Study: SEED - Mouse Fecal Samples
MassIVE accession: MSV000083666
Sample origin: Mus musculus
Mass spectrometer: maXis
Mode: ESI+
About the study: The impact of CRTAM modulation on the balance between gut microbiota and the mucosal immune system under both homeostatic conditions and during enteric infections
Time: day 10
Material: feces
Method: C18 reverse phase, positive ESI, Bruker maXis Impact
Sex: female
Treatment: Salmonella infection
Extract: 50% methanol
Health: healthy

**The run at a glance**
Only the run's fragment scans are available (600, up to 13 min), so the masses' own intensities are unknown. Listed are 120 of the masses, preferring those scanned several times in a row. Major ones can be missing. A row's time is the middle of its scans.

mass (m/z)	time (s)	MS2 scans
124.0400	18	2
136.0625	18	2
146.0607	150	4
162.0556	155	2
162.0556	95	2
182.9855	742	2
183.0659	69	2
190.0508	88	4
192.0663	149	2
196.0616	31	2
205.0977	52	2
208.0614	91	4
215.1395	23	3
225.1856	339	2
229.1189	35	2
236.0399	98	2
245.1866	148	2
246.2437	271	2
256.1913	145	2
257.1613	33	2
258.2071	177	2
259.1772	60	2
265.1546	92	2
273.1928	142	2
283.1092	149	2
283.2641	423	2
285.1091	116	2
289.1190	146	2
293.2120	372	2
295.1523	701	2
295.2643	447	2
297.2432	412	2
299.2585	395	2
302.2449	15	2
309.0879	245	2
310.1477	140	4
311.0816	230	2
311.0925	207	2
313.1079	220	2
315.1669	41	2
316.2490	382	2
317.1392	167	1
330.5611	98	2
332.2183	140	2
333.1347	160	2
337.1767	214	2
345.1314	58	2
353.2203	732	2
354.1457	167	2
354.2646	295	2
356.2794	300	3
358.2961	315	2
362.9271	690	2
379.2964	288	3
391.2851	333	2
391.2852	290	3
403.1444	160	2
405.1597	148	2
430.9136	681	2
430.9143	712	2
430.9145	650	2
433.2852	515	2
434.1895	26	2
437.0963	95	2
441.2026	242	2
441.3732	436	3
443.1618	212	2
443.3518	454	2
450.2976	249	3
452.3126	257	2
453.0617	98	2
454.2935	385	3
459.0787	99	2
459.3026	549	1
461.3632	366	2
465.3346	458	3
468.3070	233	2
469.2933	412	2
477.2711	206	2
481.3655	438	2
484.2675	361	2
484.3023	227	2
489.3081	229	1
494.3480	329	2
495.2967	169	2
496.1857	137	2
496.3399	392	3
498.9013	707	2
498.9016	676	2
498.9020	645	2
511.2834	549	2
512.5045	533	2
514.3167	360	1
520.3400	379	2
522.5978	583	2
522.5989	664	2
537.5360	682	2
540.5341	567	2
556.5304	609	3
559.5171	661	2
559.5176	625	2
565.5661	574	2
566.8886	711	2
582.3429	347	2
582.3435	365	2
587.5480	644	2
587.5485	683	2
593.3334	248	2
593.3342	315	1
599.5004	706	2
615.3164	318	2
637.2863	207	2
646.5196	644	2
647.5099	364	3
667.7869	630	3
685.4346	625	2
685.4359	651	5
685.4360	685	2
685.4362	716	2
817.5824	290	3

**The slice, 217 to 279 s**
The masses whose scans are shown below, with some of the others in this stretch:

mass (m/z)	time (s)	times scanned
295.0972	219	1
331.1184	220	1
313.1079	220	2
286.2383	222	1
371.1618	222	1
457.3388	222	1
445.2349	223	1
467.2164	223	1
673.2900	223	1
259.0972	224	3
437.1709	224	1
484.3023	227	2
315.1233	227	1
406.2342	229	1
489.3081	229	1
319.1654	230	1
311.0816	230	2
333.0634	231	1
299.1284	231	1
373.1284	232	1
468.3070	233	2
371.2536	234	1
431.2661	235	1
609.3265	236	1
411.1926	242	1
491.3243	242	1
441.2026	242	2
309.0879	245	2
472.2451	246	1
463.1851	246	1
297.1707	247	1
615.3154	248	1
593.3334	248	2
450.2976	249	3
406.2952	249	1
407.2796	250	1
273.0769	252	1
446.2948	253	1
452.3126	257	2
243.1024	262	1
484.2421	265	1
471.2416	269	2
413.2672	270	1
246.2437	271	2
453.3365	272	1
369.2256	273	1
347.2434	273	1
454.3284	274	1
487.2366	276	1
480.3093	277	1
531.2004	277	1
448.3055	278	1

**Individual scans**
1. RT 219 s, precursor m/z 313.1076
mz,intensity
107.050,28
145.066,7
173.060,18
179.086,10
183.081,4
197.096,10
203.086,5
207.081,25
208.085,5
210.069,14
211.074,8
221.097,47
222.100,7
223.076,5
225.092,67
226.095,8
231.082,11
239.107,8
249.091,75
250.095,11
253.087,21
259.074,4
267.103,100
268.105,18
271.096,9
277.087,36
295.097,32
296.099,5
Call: The ion is C18H17O5+.
Annotated peaks: 107.050 C7H7O+ | 145.066 C10H9O+ | 173.060 C11H9O2+ | 179.086 C14H11+ | 183.081 C13H11O+ | 197.096 C14H13O+ | 203.086 C16H11+ | 207.081 C15H11O+ | 210.069 C14H10O2+• | 221.097 C16H13O+ loss of C2H4O4 | 223.076 C15H11O2+ loss of C3H6O3 | 225.092 C15H13O2+ loss of C3H4O3 | 231.082 C17H11O+ | 239.107 C16H15O2+ loss of C2H2O3 | 249.091 C17H13O2+ loss of CH2O2 + H2O | 253.087 C16H13O3+ loss of C2H4O2 | 267.103 C17H15O3+ loss of CH2O2 | 277.087 C18H13O3+ loss of 2 H2O | 295.097 C18H15O4+ loss of H2O

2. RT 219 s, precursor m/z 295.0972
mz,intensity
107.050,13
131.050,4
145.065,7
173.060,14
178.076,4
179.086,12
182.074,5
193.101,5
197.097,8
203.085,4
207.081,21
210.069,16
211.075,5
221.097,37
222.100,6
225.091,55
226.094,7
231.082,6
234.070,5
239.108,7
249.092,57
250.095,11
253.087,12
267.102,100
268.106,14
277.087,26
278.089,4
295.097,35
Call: The ion is C18H15O4+.
Annotated peaks: 107.050 C7H7O+ | 145.065 C10H9O+ | 173.060 C11H9O2+ | 179.086 C14H11+ | 197.097 C14H13O+ loss of C4H2O3 | 207.081 C15H11O+ loss of C3H4O3 | 210.069 C14H10O2+• | 221.097 C16H13O+ loss of C2H2O3 | 225.091 C15H13O2+ loss of C3H2O2 | 231.082 C17H11O+ loss of CH2O2 + H2O | 239.108 C16H15O2+ loss of C2O2 | 249.092 C17H13O2+ loss of CH2O2 | 253.087 C16H13O3+ loss of C2H2O | 267.102 C17H15O3+ loss of CO | 277.087 C18H13O3+ loss of H2O | 295.097 C18H15O4+ (precursor)

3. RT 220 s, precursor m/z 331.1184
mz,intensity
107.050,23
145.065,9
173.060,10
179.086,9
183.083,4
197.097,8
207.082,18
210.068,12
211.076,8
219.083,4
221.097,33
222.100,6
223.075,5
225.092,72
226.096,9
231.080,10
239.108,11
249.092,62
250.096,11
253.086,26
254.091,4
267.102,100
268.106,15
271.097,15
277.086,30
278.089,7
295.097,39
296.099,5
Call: Ion C18H19O6+, likely [M+H]+ of C18H18O6; structure open.
Annotated peaks: 107.050 C7H7O+ | 145.065 C10H9O+ | 173.060 C11H9O2+ | 179.086 C14H11+ | 197.097 C14H13O+ | 207.082 C15H11O+ | 210.068 C14H10O2+• | 211.076 C14H11O2+ | 221.097 C16H13O+ | 225.092 C15H13O2+ | 239.108 C16H15O2+ loss of C2H4O4 | 249.092 C17H13O2+ | 253.086 C16H13O3+ loss of C2H6O3 | 267.102 C17H15O3+ loss of CH2O2 + H2O | 271.097 C16H15O4+ loss of C2H4O2 | 277.086 C18H13O3+ loss of 3 H2O | 295.097 C18H15O4+ loss of 2 H2O

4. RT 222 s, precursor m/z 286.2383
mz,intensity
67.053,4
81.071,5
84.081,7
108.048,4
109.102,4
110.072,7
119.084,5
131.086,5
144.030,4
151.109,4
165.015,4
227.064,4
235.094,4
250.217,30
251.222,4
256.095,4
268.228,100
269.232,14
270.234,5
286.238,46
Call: Tentative composition C16H32NO3+. This scan alone may not settle the call.
Annotated peaks: 81.071 C6H9+ | 84.081 C5H10N+ | 109.102 C8H13+ | 131.086 C10H11+ | 250.217 C16H28NO+ loss of 2 H2O | 268.228 C16H30NO2+ loss of H2O | 286.238 C16H32NO3+ (precursor)

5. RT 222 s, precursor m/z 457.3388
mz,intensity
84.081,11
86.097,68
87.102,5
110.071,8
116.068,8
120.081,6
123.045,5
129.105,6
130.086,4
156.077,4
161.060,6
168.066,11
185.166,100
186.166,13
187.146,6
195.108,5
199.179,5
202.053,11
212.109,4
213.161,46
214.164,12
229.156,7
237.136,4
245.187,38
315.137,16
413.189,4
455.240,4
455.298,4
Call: Ion C23H45N4O5+, likely [M+H]+ of C23H44N4O5; structure open.
Annotated peaks: 84.081 C5H10N+ | 86.097 C5H12N+ | 110.071 C5H8N3+ | 120.081 C8H10N+ | 123.045 C7H7O2+ | 130.086 C6H12NO2+ | 156.077 C6H10N3O2+ | 161.060 C10H9O2+ | 168.066 C8H10NO3+ | 185.166 C10H21N2O+ | 213.161 C11H21N2O2+ | 229.156 C11H21N2O3+ | 237.136 C11H17N4O2+ | 245.187 C12H25N2O3+

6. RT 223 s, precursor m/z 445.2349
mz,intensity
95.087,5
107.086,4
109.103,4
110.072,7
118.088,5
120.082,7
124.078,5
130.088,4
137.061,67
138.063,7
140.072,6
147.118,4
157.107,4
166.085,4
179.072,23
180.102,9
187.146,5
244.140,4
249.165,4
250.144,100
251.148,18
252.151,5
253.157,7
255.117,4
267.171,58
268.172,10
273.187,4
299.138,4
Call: Tentatively JBIR-94, COc1cc(CCC(=O)NCCCCNC(=O)CCc2ccc(O)c(OC)c2)ccc1O (C24H32N2O6, [M+H]+). Likely class: Phenols.
Possible structures for C24H32N2O6 [M+H]+ (probability): JBIR-94, COc1cc(CCC(=O)NCCCCNC(=O)CCc2ccc(O)c(OC)c2)ccc1O (0.58) | COc1ccc(CCC(=O)NCCCCNC(=O)CCc2ccc(OC)c(O)c2)cc1O (in silico) (0.03) | other (0.39)
Annotated peaks: 95.087 C7H11+ | 107.086 C8H11+ | 109.103 C8H13+ | 118.088 C5H12NO2+ | 120.082 C8H10N+ | 137.061 C8H9O2+ | 140.072 C7H10NO2+ | 179.072 C10H11O3+ | 180.102 C10H14NO2+ | 250.144 C14H20NO3+ | 267.171 C14H23N2O3+

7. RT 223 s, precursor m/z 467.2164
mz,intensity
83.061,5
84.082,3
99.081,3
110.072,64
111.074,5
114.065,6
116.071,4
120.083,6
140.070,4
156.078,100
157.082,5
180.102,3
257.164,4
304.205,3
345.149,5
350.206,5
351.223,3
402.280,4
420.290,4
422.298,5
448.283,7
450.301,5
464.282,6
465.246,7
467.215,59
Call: Elutes with scan 6, and together they fit one molecule, C24H32N2O6, as [M+H]+ there and [M+Na]+ here. The ion is then C24H32N2NaO6+.

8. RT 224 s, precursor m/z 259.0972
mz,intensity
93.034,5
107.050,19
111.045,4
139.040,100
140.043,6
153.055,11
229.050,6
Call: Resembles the [M+H]+ spectrum of Afzelechin (Oc1ccc(C2Oc3cc(O)cc(O)c3CC2O)cc1, m/z 275.0914); the precursor differs by -O. So [M+H]+ of C15H14O4. The link is tentative.
Annotated peaks: 93.034 C6H5O+ | 107.050 C7H7O+ | 111.045 C6H7O2+ | 139.040 C7H7O3+ | 153.055 C8H9O3+

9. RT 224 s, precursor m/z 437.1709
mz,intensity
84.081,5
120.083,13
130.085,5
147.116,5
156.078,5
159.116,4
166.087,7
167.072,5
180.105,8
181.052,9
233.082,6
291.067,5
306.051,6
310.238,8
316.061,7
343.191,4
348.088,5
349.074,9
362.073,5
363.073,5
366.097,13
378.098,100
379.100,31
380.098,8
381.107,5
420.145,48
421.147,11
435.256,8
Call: Neutral losses: NH3 to 420.145, C3H9N to 378.098. Small ions: 84.081 C5H10N+. Formula: undetermined. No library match.

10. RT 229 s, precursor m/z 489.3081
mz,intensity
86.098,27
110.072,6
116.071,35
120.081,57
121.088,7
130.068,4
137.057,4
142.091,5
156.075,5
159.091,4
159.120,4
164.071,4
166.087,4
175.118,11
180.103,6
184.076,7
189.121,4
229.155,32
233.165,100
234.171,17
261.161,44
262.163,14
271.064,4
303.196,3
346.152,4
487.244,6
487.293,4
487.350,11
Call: Ion C26H41N4O5+, likely [M+H]+ of C26H40N4O5; structure open. Likely class: Polypeptides.
Annotated peaks: 86.098 C5H12N+ | 110.072 C5H8N3+ | 116.071 C5H10NO2+ | 120.081 C8H10N+ | 164.071 C9H10NO2+ | 166.087 C9H12NO2+ | 180.103 C10H14NO2+ | 229.155 C11H21N2O3+ | 233.165 C14H21N2O+ | 261.161 C15H21N2O2+

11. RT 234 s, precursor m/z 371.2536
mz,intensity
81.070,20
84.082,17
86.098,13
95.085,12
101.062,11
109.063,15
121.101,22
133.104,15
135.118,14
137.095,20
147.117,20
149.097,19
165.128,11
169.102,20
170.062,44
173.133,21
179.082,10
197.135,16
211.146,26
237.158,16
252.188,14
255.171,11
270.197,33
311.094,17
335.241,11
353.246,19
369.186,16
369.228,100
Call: Small ions: 173.133 C13H17+, 169.102 C13H13+, 165.128 C11H17O+, 149.097 C10H13O+, 147.117 C11H15+, 135.118 C10H15+, 121.101 C9H13+, 84.082 C5H10N+, 81.070 C6H9+. Formula: undetermined. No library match.

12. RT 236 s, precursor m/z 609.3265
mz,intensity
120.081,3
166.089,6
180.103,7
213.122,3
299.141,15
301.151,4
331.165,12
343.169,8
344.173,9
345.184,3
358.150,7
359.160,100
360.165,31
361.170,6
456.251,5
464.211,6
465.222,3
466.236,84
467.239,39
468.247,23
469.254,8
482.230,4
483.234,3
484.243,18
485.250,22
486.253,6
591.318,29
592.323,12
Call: Ion C33H45N4O7+, likely [M+H]+ of C33H44N4O7; structure open. Likely class: Tetrapyrroles and derivatives.
Annotated peaks: 180.103 C10H14NO2+ | 299.141 C17H19N2O3+ | 331.165 C15H25NO7+• | 343.169 C19H23N2O4+ | 344.173 C16H26NO7+ | 359.160 C19H23N2O5+ | 456.251 C25H34N3O5+ | 466.236 C26H32N3O5+ | 482.230 C26H32N3O6+ | 591.318 C33H43N4O6+ loss of H2O

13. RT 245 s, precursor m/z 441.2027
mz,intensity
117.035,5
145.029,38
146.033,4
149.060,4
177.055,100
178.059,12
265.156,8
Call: Neutral formula C24H28N2O6 ([M+H]+); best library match Diferuloyl putrescine, SMILES O=C(C=Cc1ccc(O)c(OC)c1)NCCCCNC(=O)C=Cc1ccc(O)c(OC)c1. Belongs to Benzenoids > Phenols.
Annotated peaks: 117.035 C8H5O+ | 145.029 C9H5O2+ | 149.060 C9H9O2+ | 177.055 C10H9O3+ feruloyl acylium | 265.156 C14H21N2O3+

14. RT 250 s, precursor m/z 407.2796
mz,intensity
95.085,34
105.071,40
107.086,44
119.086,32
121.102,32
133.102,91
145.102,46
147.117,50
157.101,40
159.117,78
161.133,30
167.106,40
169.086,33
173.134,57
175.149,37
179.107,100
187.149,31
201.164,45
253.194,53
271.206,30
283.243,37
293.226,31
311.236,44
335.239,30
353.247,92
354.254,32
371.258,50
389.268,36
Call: Ion C24H39O5+, likely [M+H]+ of C24H38O5; structure open. Likely class: Steroids and steroid derivatives.
Annotated peaks: 95.085 C7H11+ | 105.071 C8H9+ | 107.086 C8H11+ | 119.086 C9H11+ | 121.102 C9H13+ | 133.102 C10H13+ | 145.102 C11H13+ | 147.117 C11H15+ | 157.101 C12H13+ | 159.117 C12H15+ | 161.133 C12H17+ | 169.086 C9H13O3+ | 173.134 C13H17+ | 175.149 C13H19+ | 179.107 C11H15O2+ | 187.149 C14H19+ | 271.206 C19H27O+ | 283.243 C21H31+ | 335.239 C24H31O+

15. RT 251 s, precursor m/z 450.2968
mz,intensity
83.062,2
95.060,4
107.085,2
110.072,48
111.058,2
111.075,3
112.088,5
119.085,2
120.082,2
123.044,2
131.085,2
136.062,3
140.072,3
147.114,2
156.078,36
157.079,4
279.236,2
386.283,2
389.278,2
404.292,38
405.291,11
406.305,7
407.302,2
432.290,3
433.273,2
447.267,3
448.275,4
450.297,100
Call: Ion C24H40N3O5+, likely [M+H]+ of C24H39N3O5; structure open.
Annotated peaks: 95.060 C5H7N2+ | 107.085 C8H11+ | 110.072 C5H8N3+ | 112.088 C5H10N3+ | 136.062 C4H10NO4+ | 140.072 C7H10NO2+ | 156.078 C6H10N3O2+ | 404.292 C23H38N3O3+ loss of CH2O2 | 432.290 C24H38N3O4+ loss of H2O | 450.297 C24H40N3O5+ (precursor)

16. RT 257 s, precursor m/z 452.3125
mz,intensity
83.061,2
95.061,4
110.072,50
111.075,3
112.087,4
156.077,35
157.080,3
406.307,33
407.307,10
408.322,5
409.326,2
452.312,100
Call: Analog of FA 18:2 amide of histidine; mass difference +34.0055, +H2O2. So [M+H]+ of C24H41N3O5. Probably two hydroxyls across a double bond; the site is not known. The scaffold is a hypothesis.
Annotated peaks: 83.061 C4H7N2+ | 95.061 C5H7N2+ | 110.072 C5H8N3+ | 112.087 C5H10N3+ | 156.077 C6H10N3O2+ | 406.307 C23H40N3O3+ loss of CH2O2 | 452.312 C24H42N3O5+ (precursor)

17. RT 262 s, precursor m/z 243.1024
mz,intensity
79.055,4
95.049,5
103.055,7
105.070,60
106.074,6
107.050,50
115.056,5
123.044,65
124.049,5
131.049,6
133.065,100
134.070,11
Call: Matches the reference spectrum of Equol. Formula C15H14O3, ion [M+H]+, structure Oc1ccc(C2COc3cc(O)ccc3C2)cc1. Compound class: Isoflavonoids.
Annotated peaks: 79.055 C6H7+ | 95.049 C6H7O+ | 103.055 C8H7+ | 105.070 C8H9+ | 107.050 C7H7O+ hydroxybenzyl | 123.044 C7H7O2+ | 133.065 C9H9O+

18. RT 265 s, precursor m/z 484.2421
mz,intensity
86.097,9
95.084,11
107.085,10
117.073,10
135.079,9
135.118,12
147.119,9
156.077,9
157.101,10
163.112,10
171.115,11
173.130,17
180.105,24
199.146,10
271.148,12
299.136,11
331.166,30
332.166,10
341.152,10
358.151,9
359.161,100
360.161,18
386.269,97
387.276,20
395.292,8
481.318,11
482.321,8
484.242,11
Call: Small ions: 157.101 C12H13+, 156.077 C6H10N3O2+, 135.118 C10H15+, 86.097 C5H12N+. Formula: undetermined. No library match.

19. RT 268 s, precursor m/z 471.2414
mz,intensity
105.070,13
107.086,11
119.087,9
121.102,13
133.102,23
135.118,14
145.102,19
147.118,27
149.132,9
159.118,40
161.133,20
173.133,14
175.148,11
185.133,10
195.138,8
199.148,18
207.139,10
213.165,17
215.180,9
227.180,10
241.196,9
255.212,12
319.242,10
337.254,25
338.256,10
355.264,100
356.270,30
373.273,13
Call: Tentative composition C24H39O7S+.
Annotated peaks: 105.070 C8H9+ | 107.086 C8H11+ | 119.087 C9H11+ | 121.102 C9H13+ | 133.102 C10H13+ | 135.118 C10H15+ | 145.102 C11H13+ | 147.118 C11H15+ | 149.132 C11H17+ | 159.118 C12H15+ | 161.133 C12H17+ | 173.133 C13H17+ | 185.133 C14H17+ | 195.138 C12H19O2+ | 199.148 C15H19+ | 207.139 C13H19O2+ | 213.165 C16H21+ | 215.180 C16H23+ | 227.180 C17H23+ | 241.196 C18H25+ | 255.212 C19H27+

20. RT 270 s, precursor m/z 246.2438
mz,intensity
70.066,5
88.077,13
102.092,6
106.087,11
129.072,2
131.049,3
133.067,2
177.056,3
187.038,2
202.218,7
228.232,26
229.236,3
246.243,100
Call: The ion is C14H32NO2+.
Annotated peaks: 202.218 C12H28NO+ loss of C2H4O | 228.232 C14H30NO+ loss of H2O | 246.243 C14H32NO2+ (precursor)

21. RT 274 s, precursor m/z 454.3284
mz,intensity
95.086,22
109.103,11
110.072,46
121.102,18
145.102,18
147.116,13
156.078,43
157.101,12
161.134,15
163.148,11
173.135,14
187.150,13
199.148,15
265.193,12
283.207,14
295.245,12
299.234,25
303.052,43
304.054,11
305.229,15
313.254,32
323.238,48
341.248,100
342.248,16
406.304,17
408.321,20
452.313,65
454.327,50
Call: Formula candidates: C24H44N3O5+ 0.82. If right, neutral C24H43N3O5, [M+H]+. If C24H44N3O5+: fragments: 323.238 C23H31O+, 313.254 C22H33O+, 299.234 C16H31N2O3+, 295.245 C22H31+, 265.193 C15H25N2O2+, 163.148 C12H19+, 161.134 C12H17+, 157.101 C12H13+, 156.078 C6H10N3O2+, 145.102 C11H13+, 121.102 C9H13+, 110.072 C5H8N3+, 95.086 C7H11+. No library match.

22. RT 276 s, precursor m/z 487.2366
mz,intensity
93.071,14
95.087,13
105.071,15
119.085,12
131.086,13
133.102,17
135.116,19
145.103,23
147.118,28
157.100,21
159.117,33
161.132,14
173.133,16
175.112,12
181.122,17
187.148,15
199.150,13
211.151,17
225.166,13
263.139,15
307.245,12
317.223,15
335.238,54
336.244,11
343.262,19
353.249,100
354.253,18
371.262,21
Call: Small ions: 173.133 C13H17+, 161.132 C12H17+, 159.117 C12H15+, 147.118 C11H15+, 145.103 C11H13+, 133.102 C10H13+, 131.086 C10H11+, 105.071 C8H9+, 93.071 C7H9+. Formula: undetermined. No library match.

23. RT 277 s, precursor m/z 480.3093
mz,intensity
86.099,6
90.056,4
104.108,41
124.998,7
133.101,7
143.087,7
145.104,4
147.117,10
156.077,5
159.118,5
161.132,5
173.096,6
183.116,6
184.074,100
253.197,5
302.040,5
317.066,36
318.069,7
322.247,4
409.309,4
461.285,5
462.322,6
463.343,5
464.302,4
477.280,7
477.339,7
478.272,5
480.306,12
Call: [M+H]+ of LPC 15:1, C23H46NO7P (rule-based lipid annotation).
Annotated peaks: 90.056 C3H8NO2+ | 104.108 C5H14NO+ | 147.117 C11H15+ | 159.118 C12H15+ | 161.132 C12H17+ | 183.116 C7H20O3P+ | 184.074 C5H15NO4P+ | 253.197 C19H25+ | 409.309 C21H46O5P+ loss of C2HNO2 | 480.306 C23H47NO7P+ (precursor)

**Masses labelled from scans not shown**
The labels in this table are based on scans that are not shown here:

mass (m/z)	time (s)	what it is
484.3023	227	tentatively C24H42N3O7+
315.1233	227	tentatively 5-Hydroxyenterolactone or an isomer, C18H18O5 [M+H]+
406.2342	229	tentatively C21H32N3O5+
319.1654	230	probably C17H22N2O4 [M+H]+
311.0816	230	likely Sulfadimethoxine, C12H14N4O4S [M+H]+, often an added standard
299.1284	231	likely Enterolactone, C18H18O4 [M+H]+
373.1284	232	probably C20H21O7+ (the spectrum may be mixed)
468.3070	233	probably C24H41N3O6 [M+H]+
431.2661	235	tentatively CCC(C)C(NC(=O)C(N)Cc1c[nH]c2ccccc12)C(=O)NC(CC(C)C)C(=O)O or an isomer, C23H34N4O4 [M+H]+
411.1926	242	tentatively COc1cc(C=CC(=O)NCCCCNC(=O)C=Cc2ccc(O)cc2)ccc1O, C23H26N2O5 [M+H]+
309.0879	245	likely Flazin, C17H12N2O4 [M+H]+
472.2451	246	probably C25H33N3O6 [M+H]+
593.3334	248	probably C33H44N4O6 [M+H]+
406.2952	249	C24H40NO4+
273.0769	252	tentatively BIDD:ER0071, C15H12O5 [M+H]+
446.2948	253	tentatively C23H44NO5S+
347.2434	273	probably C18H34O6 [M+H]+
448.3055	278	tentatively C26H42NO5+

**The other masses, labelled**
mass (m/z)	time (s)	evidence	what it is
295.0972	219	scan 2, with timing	probably [M+H-2H2O]+ of the molecule that gives 331.1184 (C18H18O6)
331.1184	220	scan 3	probably C18H18O6 [M+H]+
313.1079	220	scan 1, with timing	probably [M+H-H2O]+ of the molecule that gives 331.1184 (C18H18O6)
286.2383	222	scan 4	tentatively C16H32NO3+
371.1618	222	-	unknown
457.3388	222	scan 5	probably C23H44N4O5 [M+H]+
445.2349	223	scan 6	tentatively JBIR-94, C24H32N2O6 [M+H]+
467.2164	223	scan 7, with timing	probably [M+Na]+ of the molecule that gives 445.2349 (tentatively JBIR-94)
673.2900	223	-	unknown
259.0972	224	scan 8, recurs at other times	probably C15H14O4 [M+H]+ (perhaps background, or a peak's tail)
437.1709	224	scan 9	unknown
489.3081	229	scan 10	probably C26H40N4O5 [M+H]+
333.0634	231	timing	probably [M+Na]+ of the molecule that gives 311.0816 (likely Sulfadimethoxine), often an added standard
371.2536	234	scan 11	unknown
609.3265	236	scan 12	probably C33H44N4O7 [M+H]+
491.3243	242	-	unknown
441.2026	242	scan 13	putatively Diferuloyl putrescine, C24H28N2O6 [M+H]+
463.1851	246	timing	probably [M+Na]+ of the molecule that gives 441.2026 (putatively Diferuloyl putrescine)
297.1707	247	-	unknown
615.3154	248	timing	probably [M+Na]+ of the molecule that gives 593.3334 (C33H44N4O6)
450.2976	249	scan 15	probably C24H39N3O5 [M+H]+
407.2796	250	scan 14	probably C24H38O5 [M+H]+
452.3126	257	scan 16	probably C24H41N3O5 [M+H]+
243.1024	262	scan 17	putatively Equol, C15H14O3 [M+H]+
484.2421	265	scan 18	unknown
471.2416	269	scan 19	tentatively C24H39O7S+
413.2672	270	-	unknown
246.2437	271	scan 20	C14H32NO2+
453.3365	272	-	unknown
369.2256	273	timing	probably [M+Na]+ of the molecule that gives 347.2434 (C18H34O6)
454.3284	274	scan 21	unknown
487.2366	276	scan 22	unknown
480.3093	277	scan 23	LPC 15:1, C23H46NO7P [M+H]+
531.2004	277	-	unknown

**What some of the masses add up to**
- At 220 s, 3 masses probably come from one molecule, C18H18O6: 331.1184 [M+H]+, 313.1079 [M+H-H2O]+ and 295.0972 [M+H-2H2O]+.
- At 223 s, 2 masses probably come from one molecule, tentatively JBIR-94 (C24H32N2O6): 445.2349 [M+H]+ and 467.2164 [M+Na]+.
- At 230 s, 2 masses probably come from one molecule, likely Sulfadimethoxine (C12H14N4O4S), often an added standard: 311.0816 [M+H]+ and 333.0634 [M+Na]+.
- At 242 s, 2 masses probably come from one molecule, putatively Diferuloyl putrescine (C24H28N2O6): 441.2026 [M+H]+ and 463.1851 [M+Na]+.
- At 248 s, 2 masses probably come from one molecule, C33H44N4O6: 593.3334 [M+H]+ and 615.3154 [M+Na]+.
- At 273 s, 2 masses probably come from one molecule, C18H34O6: 347.2434 [M+H]+ and 369.2256 [M+Na]+.